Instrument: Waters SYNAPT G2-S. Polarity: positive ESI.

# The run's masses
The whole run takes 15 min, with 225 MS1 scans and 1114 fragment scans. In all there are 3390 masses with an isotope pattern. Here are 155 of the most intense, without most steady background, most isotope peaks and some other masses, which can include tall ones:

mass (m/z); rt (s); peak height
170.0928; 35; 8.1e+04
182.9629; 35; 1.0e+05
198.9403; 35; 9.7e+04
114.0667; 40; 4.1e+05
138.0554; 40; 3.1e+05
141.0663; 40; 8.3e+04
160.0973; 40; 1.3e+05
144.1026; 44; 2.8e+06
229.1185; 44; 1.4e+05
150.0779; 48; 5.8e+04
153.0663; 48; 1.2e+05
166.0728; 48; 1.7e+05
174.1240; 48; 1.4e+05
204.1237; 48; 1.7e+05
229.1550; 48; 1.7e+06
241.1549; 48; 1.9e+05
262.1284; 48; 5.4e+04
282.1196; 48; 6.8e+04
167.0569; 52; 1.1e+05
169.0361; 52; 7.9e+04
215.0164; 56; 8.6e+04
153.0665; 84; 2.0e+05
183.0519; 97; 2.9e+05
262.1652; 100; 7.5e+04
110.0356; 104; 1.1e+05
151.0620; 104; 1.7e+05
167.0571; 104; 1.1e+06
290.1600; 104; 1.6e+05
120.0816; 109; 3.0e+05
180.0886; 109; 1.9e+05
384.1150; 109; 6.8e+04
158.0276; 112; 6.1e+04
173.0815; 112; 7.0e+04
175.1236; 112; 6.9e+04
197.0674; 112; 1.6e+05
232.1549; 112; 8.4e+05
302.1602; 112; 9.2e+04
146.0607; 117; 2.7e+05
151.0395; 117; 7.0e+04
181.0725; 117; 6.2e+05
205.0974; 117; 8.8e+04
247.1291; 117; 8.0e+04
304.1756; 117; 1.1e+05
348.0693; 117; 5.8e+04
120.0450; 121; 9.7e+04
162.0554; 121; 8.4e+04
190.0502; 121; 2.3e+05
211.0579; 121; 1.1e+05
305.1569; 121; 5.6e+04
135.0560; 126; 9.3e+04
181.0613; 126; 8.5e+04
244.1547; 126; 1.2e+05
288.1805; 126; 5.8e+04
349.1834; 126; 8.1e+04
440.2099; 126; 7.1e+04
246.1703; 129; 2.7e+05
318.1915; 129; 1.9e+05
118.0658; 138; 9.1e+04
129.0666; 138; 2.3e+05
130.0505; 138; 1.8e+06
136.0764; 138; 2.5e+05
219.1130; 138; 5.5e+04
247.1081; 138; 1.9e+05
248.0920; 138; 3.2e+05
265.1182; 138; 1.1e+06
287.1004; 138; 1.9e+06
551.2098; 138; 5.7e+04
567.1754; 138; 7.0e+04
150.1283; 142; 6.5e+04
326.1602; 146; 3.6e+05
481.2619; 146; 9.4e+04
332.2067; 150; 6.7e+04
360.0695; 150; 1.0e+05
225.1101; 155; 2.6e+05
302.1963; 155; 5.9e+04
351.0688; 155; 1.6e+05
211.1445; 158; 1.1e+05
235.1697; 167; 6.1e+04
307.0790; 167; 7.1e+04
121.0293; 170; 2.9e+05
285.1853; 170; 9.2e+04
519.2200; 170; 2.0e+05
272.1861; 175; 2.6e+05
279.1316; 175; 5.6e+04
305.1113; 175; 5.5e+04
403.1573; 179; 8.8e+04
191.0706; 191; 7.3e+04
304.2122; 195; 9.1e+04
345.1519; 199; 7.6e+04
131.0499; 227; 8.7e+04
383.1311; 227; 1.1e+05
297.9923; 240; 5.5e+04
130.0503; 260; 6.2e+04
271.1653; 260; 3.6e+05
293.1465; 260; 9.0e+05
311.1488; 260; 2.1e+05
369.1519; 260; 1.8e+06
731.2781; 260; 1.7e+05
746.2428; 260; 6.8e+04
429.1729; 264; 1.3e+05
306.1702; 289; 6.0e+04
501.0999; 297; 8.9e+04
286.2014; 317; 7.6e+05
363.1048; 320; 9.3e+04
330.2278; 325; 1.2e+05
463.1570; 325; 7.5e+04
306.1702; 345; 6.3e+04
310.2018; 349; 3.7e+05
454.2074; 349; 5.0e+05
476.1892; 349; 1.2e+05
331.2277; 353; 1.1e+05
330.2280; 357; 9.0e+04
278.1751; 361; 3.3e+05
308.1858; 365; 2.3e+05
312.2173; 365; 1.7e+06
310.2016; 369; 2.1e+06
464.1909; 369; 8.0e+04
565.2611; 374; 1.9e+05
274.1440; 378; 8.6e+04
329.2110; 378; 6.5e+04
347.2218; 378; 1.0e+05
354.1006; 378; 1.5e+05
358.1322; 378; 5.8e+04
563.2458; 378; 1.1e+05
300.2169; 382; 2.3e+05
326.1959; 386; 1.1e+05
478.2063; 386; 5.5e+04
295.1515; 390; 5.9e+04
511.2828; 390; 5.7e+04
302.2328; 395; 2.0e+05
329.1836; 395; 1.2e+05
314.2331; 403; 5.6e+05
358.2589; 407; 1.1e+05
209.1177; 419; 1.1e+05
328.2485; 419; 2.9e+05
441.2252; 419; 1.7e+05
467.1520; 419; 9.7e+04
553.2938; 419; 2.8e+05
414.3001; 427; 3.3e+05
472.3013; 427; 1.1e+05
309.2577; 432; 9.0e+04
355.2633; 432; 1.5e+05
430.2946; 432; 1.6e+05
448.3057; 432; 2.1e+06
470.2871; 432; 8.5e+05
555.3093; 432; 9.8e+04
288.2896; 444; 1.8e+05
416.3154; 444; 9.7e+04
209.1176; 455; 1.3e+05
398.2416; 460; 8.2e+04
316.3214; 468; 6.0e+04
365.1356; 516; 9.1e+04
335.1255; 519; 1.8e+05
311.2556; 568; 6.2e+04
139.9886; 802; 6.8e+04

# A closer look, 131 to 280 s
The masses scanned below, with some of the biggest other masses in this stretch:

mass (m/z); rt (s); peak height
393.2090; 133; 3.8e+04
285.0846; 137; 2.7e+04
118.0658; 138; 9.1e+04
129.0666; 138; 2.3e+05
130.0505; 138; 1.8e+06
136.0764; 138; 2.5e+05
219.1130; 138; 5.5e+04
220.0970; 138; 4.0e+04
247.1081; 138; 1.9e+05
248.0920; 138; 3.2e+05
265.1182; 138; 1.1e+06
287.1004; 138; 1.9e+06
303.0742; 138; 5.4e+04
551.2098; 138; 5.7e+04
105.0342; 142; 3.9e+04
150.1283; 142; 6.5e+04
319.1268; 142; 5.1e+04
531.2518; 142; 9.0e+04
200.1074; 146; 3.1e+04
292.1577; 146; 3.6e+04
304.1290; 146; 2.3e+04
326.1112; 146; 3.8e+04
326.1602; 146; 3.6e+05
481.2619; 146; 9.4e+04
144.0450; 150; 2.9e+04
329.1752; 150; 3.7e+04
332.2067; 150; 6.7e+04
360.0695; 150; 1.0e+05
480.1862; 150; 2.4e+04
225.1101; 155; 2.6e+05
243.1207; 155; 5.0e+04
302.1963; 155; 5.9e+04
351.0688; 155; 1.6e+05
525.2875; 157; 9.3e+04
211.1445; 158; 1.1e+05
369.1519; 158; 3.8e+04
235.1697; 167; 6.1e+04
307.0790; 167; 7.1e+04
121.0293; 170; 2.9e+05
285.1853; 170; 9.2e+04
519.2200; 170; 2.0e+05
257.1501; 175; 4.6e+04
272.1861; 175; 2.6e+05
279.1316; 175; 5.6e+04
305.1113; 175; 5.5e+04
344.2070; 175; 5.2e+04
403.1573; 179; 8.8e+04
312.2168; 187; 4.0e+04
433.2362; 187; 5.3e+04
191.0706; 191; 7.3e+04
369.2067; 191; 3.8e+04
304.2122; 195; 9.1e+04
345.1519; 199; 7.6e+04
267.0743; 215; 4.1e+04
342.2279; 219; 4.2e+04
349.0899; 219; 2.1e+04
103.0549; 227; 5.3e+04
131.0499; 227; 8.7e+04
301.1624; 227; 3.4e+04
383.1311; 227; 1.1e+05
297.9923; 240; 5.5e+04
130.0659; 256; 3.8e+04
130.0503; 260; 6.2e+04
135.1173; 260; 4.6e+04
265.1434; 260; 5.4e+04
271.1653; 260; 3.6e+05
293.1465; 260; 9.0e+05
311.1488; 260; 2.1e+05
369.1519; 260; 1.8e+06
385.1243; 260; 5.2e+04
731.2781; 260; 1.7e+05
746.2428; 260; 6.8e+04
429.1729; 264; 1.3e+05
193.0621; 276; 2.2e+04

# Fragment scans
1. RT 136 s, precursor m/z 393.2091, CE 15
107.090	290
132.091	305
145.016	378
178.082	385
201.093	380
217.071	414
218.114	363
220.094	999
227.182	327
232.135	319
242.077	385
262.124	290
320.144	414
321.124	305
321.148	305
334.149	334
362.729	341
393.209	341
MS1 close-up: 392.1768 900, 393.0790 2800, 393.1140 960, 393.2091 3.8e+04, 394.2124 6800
Best ion formula, uncertain: C16H34NaO9+. This ion alone may not settle the call. Much of the strong signal is not assigned to this ion.

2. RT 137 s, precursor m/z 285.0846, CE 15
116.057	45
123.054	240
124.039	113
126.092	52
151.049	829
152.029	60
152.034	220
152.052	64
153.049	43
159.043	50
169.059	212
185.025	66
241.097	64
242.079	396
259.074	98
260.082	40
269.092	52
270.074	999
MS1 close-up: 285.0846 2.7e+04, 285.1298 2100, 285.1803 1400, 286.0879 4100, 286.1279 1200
Best ion formula, uncertain: C13H14N2NaO4+.
Peaks:
  m/z 123.054 C4H8N2NaO+
  m/z 124.039 C6H6NO2+
  m/z 126.092 C7H12NO+
  m/z 151.049 C5H8N2NaO2+
  m/z 152.034 C7H6NO3+
  m/z 169.059 C5H10N2NaO3+
  m/z 241.097 C12H14N2NaO2+
  m/z 242.079 C12H13NNaO3+

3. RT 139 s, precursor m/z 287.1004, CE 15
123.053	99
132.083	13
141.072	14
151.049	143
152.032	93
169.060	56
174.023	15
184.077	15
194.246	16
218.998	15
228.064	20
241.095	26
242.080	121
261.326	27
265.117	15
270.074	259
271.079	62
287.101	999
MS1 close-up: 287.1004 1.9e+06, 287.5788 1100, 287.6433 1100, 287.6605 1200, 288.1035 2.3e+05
[M+Na]+ of C13H16N2O4, probably Phenylacetylglutamine, NC(=O)CCC(NC(=O)Cc1ccccc1)C(=O)O. Likely class: Carboxylic acids and derivatives.
Peaks:
  m/z 123.053 C4H8N2NaO+
  m/z 151.049 C5H8N2NaO2+
  m/z 152.032 C5H7NNaO3+
  m/z 184.077 C12H10NO+
  m/z 228.064 C11H11NNaO3+
  m/z 241.095 C12H14N2NaO2+
  m/z 242.080 C12H13NNaO3+
  m/z 270.074 C13H13NNaO4+
  m/z 287.101 C13H16N2NaO4+ precursor
Possible structures for C13H16N2O4 [M+Na]+ (probability):
  Phenylacetylglutamine, NC(=O)CCC(NC(=O)Cc1ccccc1)C(=O)O: 0.90
  other: 0.10

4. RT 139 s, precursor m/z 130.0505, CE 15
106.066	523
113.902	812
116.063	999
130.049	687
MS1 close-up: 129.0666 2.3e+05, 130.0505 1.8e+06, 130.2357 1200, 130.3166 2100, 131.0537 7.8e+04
Best ion formula, uncertain: C5H8NO3+. May be an in-source fragment.

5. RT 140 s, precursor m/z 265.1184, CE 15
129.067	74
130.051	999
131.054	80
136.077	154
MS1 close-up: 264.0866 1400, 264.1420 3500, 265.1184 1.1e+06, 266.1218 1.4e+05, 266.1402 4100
Elutes with scan 3, and together they fit one molecule, C13H16N2O4, as [M+Na]+ there and [M+H]+ here. [M+H]+ of C13H16N2O4: Phenylacetylglutamine, NC(=O)CCC(NC(=O)Cc1ccccc1)C(=O)O. Likely class: Carboxylic acids and derivatives.
Peaks:
  m/z 129.067 C5H9N2O2+
  m/z 130.051 C5H8NO3+ from *C(CCC(N)=O)C(=O)O
  m/z 136.077 C8H10NO+ from *NC(=O)Cc1ccccc1
Possible structures for C13H16N2O4 [M+H]+ (probability):
  Phenylacetylglutamine, NC(=O)CCC(NC(=O)Cc1ccccc1)C(=O)O: 0.94
  other: 0.06

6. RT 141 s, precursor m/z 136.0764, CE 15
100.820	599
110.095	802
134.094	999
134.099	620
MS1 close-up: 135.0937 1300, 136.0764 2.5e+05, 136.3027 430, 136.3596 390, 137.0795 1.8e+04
Best ion formula, uncertain: C8H10NO+. May be an in-source fragment. Much of the strong signal is not assigned to this ion.

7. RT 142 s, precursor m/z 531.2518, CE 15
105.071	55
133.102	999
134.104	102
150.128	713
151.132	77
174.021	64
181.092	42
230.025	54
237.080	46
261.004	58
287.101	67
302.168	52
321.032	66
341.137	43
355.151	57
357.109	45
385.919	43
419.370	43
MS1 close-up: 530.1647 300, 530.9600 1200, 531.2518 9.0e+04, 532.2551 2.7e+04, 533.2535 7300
Small ions: 150.128 C10H16N+, 133.102 C10H13+, 105.071 C8H9+. Ranked ion formulas (unconfirmed): C28H39N2O6S+ 0.10. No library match.

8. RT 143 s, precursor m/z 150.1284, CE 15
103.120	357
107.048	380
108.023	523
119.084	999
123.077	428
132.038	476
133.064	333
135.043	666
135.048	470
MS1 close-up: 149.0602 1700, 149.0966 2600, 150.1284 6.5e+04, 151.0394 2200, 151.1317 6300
Best ion formula, uncertain: C10H16N+. Much of the strong signal is not assigned to this ion.

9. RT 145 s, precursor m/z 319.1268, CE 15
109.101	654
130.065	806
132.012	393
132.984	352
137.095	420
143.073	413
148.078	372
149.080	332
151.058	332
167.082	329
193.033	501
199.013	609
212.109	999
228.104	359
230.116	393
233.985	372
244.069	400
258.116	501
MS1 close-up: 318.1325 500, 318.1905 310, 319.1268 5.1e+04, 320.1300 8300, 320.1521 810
C14H20N2NaO5+; most likely C14H20N2O5 as [M+Na]+. No structure assigned. A better scan would help confirm this.
Peaks:
  m/z 109.101 C8H13+
  m/z 130.065 C9H8N+
  m/z 137.095 C9H13O+
  m/z 149.080 C6H13O4+
  m/z 228.104 C14H14NO2+
Possible structures for C14H20N2O5 [M+Na]+ (probability):
  CC(=O)NC(CCCCn1c(C=O)ccc1CO)C(=O)O (in silico): 0.18
  CC=CC1CC(C(=O)O)N2C(=O)CC(O)C(NC(C)=O)C12: 0.06
  other: 0.76

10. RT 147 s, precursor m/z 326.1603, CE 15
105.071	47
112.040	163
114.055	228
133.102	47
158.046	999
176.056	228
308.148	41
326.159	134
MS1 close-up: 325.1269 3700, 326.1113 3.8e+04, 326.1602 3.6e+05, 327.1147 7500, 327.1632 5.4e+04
Level 4: C16H23NO6 | [M+H]+.
Peaks:
  m/z 105.071 C8H9+
  m/z 112.040 C5H6NO2+
  m/z 114.055 C5H8NO2+
  m/z 133.102 C10H13+
  m/z 158.046 C6H8NO4+
  m/z 176.056 C6H10NO5+
  m/z 308.148 C16H22NO5+
  m/z 326.159 C16H24NO6+ precursor

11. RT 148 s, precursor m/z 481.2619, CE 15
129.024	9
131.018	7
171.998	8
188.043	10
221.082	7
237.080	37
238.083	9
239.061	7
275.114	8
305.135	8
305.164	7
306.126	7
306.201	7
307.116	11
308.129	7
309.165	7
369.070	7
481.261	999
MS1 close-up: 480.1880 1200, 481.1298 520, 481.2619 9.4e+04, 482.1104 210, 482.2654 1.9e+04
The ion is C20H42NaO11+. This ion alone may not settle the call.

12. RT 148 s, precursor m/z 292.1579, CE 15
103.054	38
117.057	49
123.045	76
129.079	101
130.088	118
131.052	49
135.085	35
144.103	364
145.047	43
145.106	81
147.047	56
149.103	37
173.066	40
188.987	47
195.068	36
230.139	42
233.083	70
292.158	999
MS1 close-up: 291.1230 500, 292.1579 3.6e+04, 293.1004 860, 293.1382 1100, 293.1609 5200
Neutral losses: C3H9N to 233.083. Small ions: 144.103 C7H14NO2+, 130.088 C6H12NO2+. Ranked ion formulas (unconfirmed): C13H26NO4S+ 0.50. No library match.

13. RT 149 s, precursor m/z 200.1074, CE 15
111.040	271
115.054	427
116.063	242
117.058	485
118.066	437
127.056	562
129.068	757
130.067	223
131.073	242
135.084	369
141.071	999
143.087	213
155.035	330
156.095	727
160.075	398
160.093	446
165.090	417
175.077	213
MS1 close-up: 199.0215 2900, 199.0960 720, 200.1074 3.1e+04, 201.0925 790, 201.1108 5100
Best ion formula, uncertain: C13H14NO+. Much of the strong signal is not assigned to this ion.

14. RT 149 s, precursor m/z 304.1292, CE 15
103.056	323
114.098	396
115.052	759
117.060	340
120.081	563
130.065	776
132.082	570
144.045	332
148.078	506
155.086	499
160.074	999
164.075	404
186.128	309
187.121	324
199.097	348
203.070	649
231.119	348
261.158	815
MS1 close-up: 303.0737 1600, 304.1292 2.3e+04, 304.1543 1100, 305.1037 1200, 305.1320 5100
Best ion formula, uncertain: C15H18N3O4+. A better scan would help confirm this. Much of the strong signal is not assigned to this ion.

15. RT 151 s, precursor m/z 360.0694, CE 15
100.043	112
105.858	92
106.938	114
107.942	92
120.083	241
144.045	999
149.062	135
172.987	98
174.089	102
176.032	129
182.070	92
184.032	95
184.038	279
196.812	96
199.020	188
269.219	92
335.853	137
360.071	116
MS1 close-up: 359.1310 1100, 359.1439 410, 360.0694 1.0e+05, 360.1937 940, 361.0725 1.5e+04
Neutral losses: C6H8O6 to 184.038. Formula: undetermined. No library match.

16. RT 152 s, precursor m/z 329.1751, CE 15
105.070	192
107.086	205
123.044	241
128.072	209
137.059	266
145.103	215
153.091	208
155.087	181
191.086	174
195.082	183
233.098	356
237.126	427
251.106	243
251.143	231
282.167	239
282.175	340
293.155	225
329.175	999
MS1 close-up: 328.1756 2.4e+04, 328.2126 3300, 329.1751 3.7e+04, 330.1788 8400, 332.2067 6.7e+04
Best ion formula, uncertain: C20H25O4+.
Peaks:
  m/z 105.070 C8H9+
  m/z 107.086 C8H11+
  m/z 123.044 C7H7O2+
  m/z 137.059 C8H9O2+
  m/z 145.103 C11H13+
  m/z 153.091 C9H13O2+
  m/z 233.098 C17H13O+
  m/z 237.126 C17H17O+
  m/z 251.106 C17H15O2+
  m/z 251.143 C18H19O+
  m/z 293.155 C20H21O2+
  m/z 329.175 C20H25O4+ precursor
Possible structures for C20H24O4 [M+H]+ (probability):
  5-[4-(4-carboxybutyl)naphthalen-1-yl]pentanoic acid, O=C(O)CCCCc1ccc(CCCCC(=O)O)c2ccccc12: 0.07
  CC(C=O)=CC=CC(=CC=CC=C(C=CC=C(C)C=O)CO)CO: 0.06
  other: 0.87

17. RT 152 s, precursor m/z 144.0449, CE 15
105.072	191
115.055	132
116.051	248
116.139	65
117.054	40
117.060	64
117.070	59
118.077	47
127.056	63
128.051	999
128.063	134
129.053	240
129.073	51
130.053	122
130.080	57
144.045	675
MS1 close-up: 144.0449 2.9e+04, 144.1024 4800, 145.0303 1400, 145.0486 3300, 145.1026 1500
Elutes with scan 14, whose fragments include this mass, so it may be a piece broken off in the ion source. From this scan alone: Best ion formula, uncertain: C9H6NO+. This ion alone may not settle the call.

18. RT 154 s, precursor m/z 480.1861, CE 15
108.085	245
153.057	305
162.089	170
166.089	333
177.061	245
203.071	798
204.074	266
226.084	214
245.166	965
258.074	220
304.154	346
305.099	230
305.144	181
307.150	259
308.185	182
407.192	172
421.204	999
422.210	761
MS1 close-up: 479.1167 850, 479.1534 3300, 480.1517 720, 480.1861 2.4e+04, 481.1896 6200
Neutral losses: C6H8O6 to 304.154. Formula: undetermined. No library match.

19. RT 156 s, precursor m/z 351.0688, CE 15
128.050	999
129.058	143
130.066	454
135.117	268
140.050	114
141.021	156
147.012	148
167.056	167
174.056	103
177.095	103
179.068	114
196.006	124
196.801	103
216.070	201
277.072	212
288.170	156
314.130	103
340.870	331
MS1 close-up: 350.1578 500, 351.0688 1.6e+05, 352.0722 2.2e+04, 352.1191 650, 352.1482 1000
Small ions: 135.117 C10H15+, 130.066 C9H8N+, 128.050 C9H6N+. Possible markers: 130.066 (indole methylene). Formula: undetermined. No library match.

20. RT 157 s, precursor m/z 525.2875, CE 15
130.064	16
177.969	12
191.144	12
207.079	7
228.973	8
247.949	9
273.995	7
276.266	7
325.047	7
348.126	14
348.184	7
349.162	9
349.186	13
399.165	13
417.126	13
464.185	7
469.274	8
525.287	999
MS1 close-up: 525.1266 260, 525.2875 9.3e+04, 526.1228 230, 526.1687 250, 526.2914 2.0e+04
Best ion formula, uncertain: C22H46NaO12+. This ion alone may not settle the call.

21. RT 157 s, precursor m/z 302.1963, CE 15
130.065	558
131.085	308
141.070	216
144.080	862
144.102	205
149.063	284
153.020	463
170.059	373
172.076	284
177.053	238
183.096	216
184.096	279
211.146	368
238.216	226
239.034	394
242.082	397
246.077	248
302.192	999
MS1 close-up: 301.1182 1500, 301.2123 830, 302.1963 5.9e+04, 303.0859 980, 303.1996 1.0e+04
Small ions: 131.085 C10H11+. Formula: undetermined. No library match.

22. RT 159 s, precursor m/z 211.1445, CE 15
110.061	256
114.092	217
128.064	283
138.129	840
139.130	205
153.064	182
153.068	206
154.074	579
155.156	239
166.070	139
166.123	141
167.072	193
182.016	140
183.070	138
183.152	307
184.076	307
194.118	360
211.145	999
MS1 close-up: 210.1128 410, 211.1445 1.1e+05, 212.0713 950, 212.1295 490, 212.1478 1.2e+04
Neutral losses: NH3 to 194.118, CH3NO to 166.123. Ranked ion formulas (unconfirmed): C11H19N2O2+ 0.77. The first would be C11H18N2O2 as [M+H]+. If C11H19N2O2+: assigned ions: 194.118 C11H16NO2+, 166.123 C10H16NO+, 138.129 C9H16N+, 114.092 C6H12NO+, 110.061 C6H8NO+. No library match.

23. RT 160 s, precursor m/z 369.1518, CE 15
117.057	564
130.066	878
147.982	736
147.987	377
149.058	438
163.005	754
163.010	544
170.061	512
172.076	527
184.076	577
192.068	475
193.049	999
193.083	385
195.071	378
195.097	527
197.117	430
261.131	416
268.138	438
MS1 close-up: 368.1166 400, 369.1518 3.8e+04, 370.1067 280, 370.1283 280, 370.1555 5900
Small ions: 130.066 C9H8N+. Possible markers: 130.066 (indole methylene). Formula: undetermined. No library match.

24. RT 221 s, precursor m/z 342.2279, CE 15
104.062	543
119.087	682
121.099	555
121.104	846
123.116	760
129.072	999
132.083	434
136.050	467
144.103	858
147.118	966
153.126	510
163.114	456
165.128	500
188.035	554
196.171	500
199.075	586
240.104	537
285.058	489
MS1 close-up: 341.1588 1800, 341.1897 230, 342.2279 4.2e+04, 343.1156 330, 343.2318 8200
The ion is C18H32NO5+. A better scan would help confirm this.

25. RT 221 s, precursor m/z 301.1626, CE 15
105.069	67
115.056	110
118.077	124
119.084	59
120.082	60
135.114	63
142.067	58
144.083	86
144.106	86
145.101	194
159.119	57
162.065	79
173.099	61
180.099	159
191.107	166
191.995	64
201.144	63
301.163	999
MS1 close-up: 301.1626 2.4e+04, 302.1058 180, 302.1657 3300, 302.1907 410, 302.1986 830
Small ions: 120.082 C8H10N+, 115.056 C9H7+. Possible markers: 120.082 (phenylalanine immonium). Formula: undetermined. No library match.

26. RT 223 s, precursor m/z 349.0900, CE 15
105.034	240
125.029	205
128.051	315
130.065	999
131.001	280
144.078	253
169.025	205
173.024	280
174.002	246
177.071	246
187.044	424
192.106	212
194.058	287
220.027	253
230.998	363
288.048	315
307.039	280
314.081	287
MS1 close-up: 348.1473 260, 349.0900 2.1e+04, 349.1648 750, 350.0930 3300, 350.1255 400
Neutral losses: C6H12O6 to 169.025. Small ions: 130.065 C9H8N+. Possible markers: 130.065 (indole methylene). Formula: undetermined. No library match.

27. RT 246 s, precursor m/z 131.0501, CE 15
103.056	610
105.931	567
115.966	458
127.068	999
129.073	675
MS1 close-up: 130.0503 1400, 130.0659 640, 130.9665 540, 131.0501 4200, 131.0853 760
The ion is C9H7O+. A better scan would help confirm this. Much of the strong signal is not assigned to this ion.

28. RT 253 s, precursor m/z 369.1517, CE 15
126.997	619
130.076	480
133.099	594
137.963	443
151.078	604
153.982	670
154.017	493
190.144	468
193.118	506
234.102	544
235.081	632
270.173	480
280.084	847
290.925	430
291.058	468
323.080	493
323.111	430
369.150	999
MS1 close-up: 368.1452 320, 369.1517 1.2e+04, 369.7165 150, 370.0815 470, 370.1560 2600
Best ion formula, uncertain: C16H26NaO8+. A better scan would help confirm this. Much of the strong signal is not assigned to this ion.

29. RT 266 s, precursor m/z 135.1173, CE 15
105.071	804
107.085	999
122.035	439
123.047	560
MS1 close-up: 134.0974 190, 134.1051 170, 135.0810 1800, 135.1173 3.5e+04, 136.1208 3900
The ion is C10H15+.
Peaks:
  m/z 105.071 C8H9+
  m/z 107.085 C8H11+

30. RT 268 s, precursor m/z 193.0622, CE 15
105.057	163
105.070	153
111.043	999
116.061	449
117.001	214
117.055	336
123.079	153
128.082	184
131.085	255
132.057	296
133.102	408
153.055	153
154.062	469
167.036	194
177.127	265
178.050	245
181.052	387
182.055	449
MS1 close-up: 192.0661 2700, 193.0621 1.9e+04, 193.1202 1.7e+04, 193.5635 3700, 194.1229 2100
Small ions: 105.070 C8H9+. Formula: undetermined. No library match. The spectrum may be mixed.

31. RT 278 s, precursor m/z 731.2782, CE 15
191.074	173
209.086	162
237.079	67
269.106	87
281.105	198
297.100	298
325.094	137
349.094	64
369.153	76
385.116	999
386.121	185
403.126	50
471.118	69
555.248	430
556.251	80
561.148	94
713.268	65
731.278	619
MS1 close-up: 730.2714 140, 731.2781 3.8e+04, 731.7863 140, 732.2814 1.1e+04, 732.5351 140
Neutral losses: C6H8O6 to 555.248. Formula: undetermined. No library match.

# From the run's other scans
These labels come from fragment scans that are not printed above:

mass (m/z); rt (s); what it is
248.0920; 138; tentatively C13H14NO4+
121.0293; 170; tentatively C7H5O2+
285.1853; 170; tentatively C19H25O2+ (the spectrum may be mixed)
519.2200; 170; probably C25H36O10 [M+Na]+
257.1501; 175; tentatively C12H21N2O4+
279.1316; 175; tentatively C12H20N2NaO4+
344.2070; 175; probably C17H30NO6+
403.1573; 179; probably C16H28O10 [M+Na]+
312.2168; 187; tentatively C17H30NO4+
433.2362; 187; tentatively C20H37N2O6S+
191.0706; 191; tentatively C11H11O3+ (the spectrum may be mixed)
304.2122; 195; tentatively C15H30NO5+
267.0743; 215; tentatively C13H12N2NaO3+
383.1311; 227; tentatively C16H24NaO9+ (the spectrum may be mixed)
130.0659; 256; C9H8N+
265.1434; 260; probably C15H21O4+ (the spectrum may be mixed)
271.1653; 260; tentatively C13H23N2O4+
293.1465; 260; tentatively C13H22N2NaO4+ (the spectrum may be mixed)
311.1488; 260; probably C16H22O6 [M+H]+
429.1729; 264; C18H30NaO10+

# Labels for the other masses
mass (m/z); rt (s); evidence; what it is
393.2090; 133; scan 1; tentatively C16H34NaO9+ (the spectrum may be mixed), in a PEG-type series, so probably a contaminant
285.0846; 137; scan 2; tentatively C13H14N2NaO4+
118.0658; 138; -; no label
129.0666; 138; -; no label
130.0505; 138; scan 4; tentatively C5H8NO3+
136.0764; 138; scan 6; tentatively C8H10NO+ (the spectrum may be mixed)
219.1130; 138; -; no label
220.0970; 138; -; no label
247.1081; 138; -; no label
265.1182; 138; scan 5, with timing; probably [M+H]+ of the molecule that gives 287.1004 (likely Phenylacetylglutamine)
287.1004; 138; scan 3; likely Phenylacetylglutamine, C13H16N2O4 [M+Na]+
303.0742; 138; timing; probably [M+K]+ of the molecule that gives 287.1004 (likely Phenylacetylglutamine)
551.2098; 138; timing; probably [2M+Na]+ of the molecule that gives 287.1004 (likely Phenylacetylglutamine)
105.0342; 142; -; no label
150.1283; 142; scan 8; tentatively C10H16N+ (the spectrum may be mixed)
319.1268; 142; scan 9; probably C14H20N2O5 [M+Na]+
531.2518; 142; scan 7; no label
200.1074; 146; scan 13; tentatively C13H14NO+ (the spectrum may be mixed)
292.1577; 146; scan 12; no label
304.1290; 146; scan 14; tentatively C15H18N3O4+ (the spectrum may be mixed)
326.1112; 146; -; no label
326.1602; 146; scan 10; probably C16H23NO6 [M+H]+
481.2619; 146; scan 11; probably C20H42NaO11+, in a PEG-type series, so probably a contaminant
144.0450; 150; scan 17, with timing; C9H6NO+, probably an in-source fragment of the molecule that gives 304.1290 (tentatively C15H18N3O4+)
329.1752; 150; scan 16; tentatively C20H25O4+
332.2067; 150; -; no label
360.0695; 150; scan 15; no label
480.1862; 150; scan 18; no label
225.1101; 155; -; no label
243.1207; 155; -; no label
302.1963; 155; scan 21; no label
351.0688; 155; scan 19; no label
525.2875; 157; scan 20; tentatively C22H46NaO12+
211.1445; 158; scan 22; no label
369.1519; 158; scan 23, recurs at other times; no label (perhaps background, or a peak's tail)
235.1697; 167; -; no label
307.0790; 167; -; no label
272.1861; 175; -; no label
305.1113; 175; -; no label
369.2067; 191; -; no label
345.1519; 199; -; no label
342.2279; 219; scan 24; probably C18H32NO5+
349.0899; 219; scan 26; no label
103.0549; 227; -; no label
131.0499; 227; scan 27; probably C9H7O+ (the spectrum may be mixed)
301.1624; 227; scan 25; no label
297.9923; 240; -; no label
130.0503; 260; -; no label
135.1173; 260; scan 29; C10H15+
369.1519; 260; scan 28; tentatively C16H26NaO8+ (the spectrum may be mixed)
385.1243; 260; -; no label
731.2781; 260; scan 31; no label
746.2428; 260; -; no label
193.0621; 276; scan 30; no label

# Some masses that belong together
- At 138 s, 4 masses probably come from one molecule, likely Phenylacetylglutamine (C13H16N2O4): 287.1004 [M+Na]+, 265.1182 [M+H]+, 303.0742 [M+K]+ and 551.2098 [2M+Na]+.